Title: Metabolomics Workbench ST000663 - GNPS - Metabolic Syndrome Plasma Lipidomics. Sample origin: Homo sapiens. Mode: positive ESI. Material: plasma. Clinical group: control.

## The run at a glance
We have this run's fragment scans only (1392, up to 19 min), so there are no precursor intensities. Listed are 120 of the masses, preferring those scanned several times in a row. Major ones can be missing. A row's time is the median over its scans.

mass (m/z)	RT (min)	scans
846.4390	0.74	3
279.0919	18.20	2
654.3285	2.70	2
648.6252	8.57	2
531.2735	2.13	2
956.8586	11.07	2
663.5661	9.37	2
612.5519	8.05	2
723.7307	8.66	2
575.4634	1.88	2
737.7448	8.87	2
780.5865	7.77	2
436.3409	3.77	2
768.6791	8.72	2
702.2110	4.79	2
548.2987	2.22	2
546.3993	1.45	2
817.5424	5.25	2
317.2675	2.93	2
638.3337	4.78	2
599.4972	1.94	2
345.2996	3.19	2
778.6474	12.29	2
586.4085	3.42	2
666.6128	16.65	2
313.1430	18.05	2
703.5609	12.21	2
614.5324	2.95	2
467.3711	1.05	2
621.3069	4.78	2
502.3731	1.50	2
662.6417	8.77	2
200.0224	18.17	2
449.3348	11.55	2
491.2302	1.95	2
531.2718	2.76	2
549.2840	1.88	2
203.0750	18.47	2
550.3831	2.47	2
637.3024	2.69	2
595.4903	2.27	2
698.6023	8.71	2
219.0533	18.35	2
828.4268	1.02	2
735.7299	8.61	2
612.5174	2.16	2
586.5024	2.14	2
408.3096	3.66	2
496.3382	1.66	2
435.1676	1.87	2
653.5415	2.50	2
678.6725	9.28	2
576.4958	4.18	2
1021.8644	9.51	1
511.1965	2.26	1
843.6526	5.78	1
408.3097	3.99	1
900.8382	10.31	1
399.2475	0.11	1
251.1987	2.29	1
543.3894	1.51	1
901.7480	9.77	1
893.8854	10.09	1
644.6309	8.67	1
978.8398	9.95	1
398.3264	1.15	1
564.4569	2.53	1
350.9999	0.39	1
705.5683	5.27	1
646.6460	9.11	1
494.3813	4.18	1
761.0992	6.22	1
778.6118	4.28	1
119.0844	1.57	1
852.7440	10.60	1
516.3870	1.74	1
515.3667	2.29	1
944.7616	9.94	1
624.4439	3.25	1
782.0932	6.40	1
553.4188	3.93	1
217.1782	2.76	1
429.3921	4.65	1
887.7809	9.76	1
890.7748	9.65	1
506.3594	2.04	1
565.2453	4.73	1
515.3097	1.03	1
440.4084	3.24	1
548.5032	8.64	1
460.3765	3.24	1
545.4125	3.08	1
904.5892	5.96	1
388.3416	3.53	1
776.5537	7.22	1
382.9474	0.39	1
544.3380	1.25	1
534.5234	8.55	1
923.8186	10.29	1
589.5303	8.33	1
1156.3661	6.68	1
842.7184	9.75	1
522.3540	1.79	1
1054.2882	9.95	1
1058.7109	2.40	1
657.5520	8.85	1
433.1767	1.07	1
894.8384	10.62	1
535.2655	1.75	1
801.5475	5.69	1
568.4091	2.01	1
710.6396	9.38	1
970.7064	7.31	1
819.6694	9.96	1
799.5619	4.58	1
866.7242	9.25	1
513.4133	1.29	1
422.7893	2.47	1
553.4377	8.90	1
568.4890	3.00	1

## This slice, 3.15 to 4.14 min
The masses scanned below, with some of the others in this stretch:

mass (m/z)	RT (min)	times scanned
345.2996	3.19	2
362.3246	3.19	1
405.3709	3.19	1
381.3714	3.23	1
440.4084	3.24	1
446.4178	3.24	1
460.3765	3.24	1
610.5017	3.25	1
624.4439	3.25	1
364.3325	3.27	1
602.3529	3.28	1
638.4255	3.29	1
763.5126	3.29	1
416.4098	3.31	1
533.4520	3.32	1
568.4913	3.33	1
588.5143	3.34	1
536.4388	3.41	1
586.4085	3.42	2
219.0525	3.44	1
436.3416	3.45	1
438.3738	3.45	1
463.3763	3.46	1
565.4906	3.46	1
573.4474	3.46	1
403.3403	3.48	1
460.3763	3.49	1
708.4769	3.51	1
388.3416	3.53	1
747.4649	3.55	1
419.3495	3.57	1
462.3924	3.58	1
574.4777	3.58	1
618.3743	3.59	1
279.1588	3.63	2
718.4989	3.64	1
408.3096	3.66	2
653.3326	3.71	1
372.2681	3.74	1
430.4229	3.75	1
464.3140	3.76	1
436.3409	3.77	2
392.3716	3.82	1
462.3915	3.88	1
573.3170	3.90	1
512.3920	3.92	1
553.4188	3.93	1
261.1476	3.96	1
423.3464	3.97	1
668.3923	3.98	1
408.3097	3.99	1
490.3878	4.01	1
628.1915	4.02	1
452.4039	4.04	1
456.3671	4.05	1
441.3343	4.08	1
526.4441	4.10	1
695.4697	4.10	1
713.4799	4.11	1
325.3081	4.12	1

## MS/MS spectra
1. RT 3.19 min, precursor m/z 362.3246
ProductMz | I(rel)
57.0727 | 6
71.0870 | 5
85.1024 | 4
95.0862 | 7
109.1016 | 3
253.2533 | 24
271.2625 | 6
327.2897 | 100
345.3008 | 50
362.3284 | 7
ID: Probably MG 17:0, C20H40O4, as [M+NH4]+.
Assigned peaks: 95.0862 C7H11+; 253.2533 C17H33O+; 271.2625 C17H35O2+ (loss of C3H9NO2); 327.2897 C20H39O3+ (loss of H2O + NH3); 345.3008 C20H41O4+ (loss of NH3); 362.3284 C20H44NO4+ precursor

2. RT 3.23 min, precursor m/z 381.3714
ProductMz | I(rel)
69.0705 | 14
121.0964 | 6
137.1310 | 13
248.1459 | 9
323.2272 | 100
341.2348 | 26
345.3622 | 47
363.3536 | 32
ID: By mass alone: 121.0964 C4H13N2O2+, 69.0705 C5H9+.

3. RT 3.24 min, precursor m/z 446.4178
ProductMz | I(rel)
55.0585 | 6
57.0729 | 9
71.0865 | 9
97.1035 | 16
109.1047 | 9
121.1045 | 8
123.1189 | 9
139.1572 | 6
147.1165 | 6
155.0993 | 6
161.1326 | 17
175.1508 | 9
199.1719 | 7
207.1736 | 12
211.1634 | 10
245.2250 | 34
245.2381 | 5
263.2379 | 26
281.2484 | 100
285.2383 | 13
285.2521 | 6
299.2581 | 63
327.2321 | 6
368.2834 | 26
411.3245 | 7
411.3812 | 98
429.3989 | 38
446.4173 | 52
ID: Likely formula C26H52O4 ([M+NH4]+, ion C26H56NO4+).

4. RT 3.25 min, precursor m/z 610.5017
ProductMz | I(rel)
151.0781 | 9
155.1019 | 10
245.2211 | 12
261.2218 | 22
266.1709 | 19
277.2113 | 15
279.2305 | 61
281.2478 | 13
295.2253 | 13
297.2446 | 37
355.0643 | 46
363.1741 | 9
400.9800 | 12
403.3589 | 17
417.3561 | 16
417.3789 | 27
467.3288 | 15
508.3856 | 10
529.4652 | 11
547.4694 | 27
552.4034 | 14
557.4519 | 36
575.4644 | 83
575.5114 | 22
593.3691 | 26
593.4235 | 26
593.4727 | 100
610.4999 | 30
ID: Tentative composition C36H68NO6+.
Assigned peaks: 261.2218 C18H29O+; 279.2305 C18H31O2+; 281.2478 C18H33O2+; 295.2253 C18H31O3+; 297.2446 C21H31N+•; 403.3589 C27H47O2+; 417.3561 C24H49O5+; 529.4652 C35H61O3+; 547.4694 C35H63O4+ (loss of CH5NO2); 575.4644 C36H63O5+ (loss of H2O + NH3); 610.4999 C36H68NO6+ precursor

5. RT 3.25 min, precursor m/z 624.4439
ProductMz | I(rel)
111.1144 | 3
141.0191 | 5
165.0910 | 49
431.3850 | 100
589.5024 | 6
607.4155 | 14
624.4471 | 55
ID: Tentative composition C35H62NO8+. A better scan would help confirm this.

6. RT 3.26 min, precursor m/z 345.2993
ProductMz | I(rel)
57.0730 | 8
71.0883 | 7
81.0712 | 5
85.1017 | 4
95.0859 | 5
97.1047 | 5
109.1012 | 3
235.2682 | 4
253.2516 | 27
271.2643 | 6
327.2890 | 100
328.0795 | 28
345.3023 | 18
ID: Appears at about the same time as scan 1, and together they fit one molecule, C20H40O4, as [M+NH4]+ there and [M+H]+ here. A weak lead: MG 17:0, C20H40O4, [M+H]+.
Assigned peaks: 85.1017 C6H13+; 95.0859 C7H11+; 253.2516 C17H33O+ (loss of C3H8O3); 271.2643 C17H35O2+ (loss of C3H6O2); 327.2890 C20H39O3+ (loss of H2O); 345.3023 C20H41O4+ precursor

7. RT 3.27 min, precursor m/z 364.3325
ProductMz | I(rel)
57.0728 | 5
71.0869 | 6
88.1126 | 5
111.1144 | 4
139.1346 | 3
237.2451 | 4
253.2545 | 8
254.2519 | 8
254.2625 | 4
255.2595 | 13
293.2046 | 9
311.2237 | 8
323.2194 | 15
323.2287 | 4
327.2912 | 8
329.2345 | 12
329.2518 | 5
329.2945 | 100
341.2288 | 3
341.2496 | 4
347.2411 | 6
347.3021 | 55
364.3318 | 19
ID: Tentative composition C20H47NO2P+. This ion alone may not settle the call.

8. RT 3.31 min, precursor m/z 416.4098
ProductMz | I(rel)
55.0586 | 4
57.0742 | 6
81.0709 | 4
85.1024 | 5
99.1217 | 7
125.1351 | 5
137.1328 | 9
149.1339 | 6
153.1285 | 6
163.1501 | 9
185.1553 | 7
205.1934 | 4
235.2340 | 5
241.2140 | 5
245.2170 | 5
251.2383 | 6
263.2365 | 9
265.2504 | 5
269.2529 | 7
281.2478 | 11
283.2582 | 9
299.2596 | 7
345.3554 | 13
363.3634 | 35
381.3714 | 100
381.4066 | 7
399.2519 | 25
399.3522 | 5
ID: Tentative composition C25H54NO3+. A better scan would help confirm this.
Assigned peaks: 81.0709 C6H9+; 137.1328 C10H17+; 153.1285 C10H17O+; 363.3634 C25H47O+ (loss of 2 H2O + NH3); 381.3714 C25H49O2+ (loss of H2O + NH3)
Ranked candidates for C25H50O3 [M+NH4]+: 2-hydroxypropyl docosanoate, CCCCCCCCCCCCCCCCCCCCCC(=O)OCC(C)O 0.09; Methyl (2R)-2-hydroxytetracosanoate, CCCCCCCCCCCCCCCCCCCCCCC(O)C(=O)OC 0.08; 13-hydroxypentacosanoic acid, CCCCCCCCCCCCC(O)CCCCCCCCCCCC(=O)O (in silico) 0.03; other 0.80

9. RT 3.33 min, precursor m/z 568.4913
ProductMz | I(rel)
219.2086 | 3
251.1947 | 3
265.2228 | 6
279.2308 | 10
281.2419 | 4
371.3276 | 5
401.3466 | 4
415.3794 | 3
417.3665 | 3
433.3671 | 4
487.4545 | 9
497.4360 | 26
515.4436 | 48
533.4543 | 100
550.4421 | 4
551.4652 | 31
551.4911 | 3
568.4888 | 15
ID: Tentative composition C34H66NO5+.
Assigned peaks: 279.2308 C18H31O2+; 487.4545 C33H59O2+; 497.4360 C34H57O2+; 515.4436 C34H59O3+ (loss of 2 H2O + NH3); 533.4543 C34H61O4+ (loss of H2O + NH3); 551.4652 C34H63O5+ (loss of NH3); 568.4888 C34H66NO5+ precursor

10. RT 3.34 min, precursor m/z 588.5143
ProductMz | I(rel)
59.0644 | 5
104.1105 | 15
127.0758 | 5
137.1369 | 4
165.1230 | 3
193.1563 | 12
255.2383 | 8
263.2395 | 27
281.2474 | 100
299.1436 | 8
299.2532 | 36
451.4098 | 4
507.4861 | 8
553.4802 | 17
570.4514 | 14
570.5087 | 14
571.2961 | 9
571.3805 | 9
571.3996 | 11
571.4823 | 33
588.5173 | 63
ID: Tentative composition C34H70NO6+. A better scan would help confirm this.

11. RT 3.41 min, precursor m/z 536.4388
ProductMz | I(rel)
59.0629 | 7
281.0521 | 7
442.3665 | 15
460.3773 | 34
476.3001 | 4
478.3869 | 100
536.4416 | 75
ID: Ranked ion formulas (unconfirmed): C31H58N3O4+, score 0.16.

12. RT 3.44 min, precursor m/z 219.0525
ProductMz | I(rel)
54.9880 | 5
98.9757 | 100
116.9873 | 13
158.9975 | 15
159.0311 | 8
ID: Reads as metal adduct ion.

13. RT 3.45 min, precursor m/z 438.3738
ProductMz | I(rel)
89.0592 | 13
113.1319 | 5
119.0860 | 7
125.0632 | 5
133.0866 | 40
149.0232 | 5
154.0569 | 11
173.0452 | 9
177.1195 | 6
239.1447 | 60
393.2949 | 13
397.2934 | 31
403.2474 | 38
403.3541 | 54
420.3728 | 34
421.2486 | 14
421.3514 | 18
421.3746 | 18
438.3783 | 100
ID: Tentative composition C23H52NO6+. A better scan would help confirm this.

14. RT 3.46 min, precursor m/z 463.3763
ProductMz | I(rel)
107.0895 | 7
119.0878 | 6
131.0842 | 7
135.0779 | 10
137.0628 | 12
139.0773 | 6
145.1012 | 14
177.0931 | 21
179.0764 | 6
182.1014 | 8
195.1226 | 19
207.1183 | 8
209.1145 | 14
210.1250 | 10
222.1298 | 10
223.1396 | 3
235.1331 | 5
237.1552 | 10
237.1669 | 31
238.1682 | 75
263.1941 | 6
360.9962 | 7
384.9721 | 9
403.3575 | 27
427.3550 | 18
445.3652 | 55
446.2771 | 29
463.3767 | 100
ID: Tentative composition C29H51O4+.

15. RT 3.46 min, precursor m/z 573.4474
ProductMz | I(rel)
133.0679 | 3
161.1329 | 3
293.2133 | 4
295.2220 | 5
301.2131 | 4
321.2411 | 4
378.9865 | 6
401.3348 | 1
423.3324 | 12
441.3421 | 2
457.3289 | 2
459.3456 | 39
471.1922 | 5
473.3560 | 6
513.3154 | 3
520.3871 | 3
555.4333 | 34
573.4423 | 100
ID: By mass alone: 161.1329 C12H17+. Ranked ion formulas (unconfirmed): C31H61N2O7+, score 0.14.

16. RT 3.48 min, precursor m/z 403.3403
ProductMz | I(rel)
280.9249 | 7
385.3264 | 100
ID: The ion is C23H47O5+. A better scan would help confirm this.

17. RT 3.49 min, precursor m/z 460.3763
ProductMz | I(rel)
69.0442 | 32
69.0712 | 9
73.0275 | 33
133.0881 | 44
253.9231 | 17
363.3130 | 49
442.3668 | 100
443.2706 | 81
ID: Tentative composition C29H50NO3+.
Assigned peaks: 73.0275 C3H5O2+; 363.3130 C23H41NO2+•; 442.3668 C29H48NO2+ (loss of H2O)
Ranked candidates for C29H49NO3 [M+H]+: CN(C)C(=O)CCCCCCCC1CC2CC(=O)CCC2(C)C2CCC3(C)C(O)CCC3C12 0.11; CCNC(=O)CCCCCCCC1CC2CC(=O)CCC2(C)C2CCC3(C)C(O)CCC3C12 0.03; other 0.86

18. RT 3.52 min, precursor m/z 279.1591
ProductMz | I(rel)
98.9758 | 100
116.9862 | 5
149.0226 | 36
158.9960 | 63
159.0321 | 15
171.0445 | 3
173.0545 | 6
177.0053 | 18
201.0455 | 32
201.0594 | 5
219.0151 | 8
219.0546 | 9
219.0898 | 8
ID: Probably not a sample metabolite as such: calcium adduct ion, CaC10H27N2O4+.

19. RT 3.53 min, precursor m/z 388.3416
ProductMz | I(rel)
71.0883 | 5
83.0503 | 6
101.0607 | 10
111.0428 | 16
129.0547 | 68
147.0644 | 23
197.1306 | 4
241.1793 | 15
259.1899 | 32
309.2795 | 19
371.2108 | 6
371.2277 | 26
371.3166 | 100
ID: [M+NH4]+ of C22H42O4; probably Di(2-ethylhexyl) adipate, CCCCC(CC)COC(=O)CCCCC(=O)OCC(CC)CCCC or a near isomer.
Assigned peaks: 101.0607 C5H9O2+; 129.0547 C6H9O3+; 147.0644 C6H11O4+; 259.1899 C14H27O4+; 309.2795 C20H37O2+; 371.3166 C22H43O4+ (loss of NH3)
Ranked candidates for C22H42O4 [M+NH4]+: Di(2-ethylhexyl) adipate, CCCCC(CC)COC(=O)CCCCC(=O)OCC(CC)CCCC 0.41; Dioctyl adipate, CCCCCCCCOC(=O)CCCCC(=O)OCCCCCCCC 0.07; other 0.52

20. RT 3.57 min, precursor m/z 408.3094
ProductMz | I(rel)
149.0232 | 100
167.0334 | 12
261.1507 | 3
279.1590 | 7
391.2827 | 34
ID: Likely formula C24H38O4 ([M+NH4]+, ion C24H42NO4+).
Assigned peaks: 149.0232 C8H5O3+; 167.0334 C8H7O4+; 279.1590 C16H23O4+; 391.2827 C24H39O4+ (loss of NH3)

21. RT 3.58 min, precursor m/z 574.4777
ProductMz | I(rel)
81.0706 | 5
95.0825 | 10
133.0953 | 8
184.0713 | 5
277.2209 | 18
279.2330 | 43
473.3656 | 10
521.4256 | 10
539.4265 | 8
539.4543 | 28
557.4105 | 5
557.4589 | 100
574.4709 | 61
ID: Ranked ion formulas (unconfirmed): C36H64NO4+, score 0.29.

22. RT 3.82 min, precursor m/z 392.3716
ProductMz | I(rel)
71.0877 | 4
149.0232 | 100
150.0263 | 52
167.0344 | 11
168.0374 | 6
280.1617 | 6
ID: Tentative composition C22H50NO4+. This spectrum alone may not be enough to confirm it.

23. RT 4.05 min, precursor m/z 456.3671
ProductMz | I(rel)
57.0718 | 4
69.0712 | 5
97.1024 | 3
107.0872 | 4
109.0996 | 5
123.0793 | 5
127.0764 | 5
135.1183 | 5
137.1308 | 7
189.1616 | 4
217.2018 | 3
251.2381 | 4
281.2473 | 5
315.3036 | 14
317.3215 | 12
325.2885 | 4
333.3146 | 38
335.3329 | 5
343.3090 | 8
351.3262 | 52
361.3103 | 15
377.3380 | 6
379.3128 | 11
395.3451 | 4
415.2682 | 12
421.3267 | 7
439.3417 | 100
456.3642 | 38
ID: Likely formula C26H46O5 ([M+NH4]+, ion C26H50NO5+).
Assigned peaks: 127.0764 C7H11O2+; 281.2473 C18H33O2+; 315.3036 C23H39+; 317.3215 C23H41+; 333.3146 C23H41O+; 335.3329 C23H43O+; 351.3262 C23H43O2+; 361.3103 C24H41O2+; 439.3417 C26H47O5+ (loss of NH3); 456.3642 C26H50NO5+ precursor
Ranked candidates for C26H46O5 [M+NH4]+: CCCCCCCCCCCCCCCCCC=C1CC(CO)(COC(C)=O)OC1=O 0.46; other 0.54

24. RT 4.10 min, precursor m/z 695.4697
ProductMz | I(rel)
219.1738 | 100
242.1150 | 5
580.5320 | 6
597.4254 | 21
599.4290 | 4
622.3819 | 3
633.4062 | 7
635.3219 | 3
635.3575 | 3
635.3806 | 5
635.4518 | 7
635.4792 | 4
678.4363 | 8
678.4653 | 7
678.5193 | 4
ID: Tentative composition C40H63N4O6+.
Assigned peaks: 219.1738 C15H23O+; 597.4254 C36H57N2O5+ (loss of C4H6N2O); 635.4518 C38H59N4O4+ (loss of C2H4O2)
Ranked candidates for C40H62N4O6 [M+H]+: CC(C)(C)c1cc(CCC(=O)NCCNC(=O)C(=O)NCCNC(=O)CCc2cc(C(C)(C)C)c(O)c(C(C)(C)C)c2)cc(C(C)(C)C)c1O 0.12; other 0.88

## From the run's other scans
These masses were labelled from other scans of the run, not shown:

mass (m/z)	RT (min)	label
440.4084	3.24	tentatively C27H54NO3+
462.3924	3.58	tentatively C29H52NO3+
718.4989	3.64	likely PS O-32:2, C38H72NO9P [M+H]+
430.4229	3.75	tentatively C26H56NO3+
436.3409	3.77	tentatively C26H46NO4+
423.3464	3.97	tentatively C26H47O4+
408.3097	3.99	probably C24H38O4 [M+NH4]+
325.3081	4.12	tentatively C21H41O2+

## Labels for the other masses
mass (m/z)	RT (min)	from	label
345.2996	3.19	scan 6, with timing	probably [M+H]+ of the molecule that gives 362.3246 (likely MG 17:0)
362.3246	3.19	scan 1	likely MG 17:0, C20H40O4 [M+NH4]+
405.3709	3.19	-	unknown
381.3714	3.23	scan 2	unknown
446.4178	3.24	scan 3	probably C26H52O4 [M+NH4]+
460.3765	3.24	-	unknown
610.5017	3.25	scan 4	tentatively C36H68NO6+
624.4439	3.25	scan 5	tentatively C35H62NO8+
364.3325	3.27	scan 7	tentatively C20H47NO2P+
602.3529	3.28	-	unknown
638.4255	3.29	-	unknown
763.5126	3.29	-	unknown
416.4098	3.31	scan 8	tentatively C25H54NO3+
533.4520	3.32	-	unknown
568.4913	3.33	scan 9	tentatively C34H66NO5+
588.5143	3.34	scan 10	tentatively C34H70NO6+
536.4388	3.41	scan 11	unknown
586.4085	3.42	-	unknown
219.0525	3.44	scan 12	probably a metal adduct ion
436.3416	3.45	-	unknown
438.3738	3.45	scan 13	tentatively C23H52NO6+
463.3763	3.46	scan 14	tentatively C29H51O4+
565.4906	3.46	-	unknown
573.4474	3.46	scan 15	unknown
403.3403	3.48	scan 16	probably C23H47O5+
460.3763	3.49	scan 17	tentatively C29H50NO3+
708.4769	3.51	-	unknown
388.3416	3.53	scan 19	likely Di(2-ethylhexyl) adipate or an isomer, C22H42O4 [M+NH4]+, usually a lab contaminant
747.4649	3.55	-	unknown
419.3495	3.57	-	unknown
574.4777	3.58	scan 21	unknown
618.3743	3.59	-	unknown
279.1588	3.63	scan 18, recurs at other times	probably a calcium adduct ion (perhaps background, or a peak's tail)
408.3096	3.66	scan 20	probably C24H38O4 [M+NH4]+
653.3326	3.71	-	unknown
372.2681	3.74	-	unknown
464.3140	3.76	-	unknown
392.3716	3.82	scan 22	tentatively C22H50NO4+
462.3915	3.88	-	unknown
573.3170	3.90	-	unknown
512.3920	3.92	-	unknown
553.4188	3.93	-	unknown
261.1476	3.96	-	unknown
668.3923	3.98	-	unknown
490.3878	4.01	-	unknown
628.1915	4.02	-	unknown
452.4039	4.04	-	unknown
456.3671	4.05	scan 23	probably C26H46O5 [M+NH4]+
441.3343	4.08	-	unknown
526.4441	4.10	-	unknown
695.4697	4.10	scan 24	tentatively C40H63N4O6+
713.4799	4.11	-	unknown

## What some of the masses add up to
- At 3.19 min, 2 masses probably come from one molecule, likely MG 17:0 (C20H40O4): 362.3246 [M+NH4]+ and 345.2996 [M+H]+.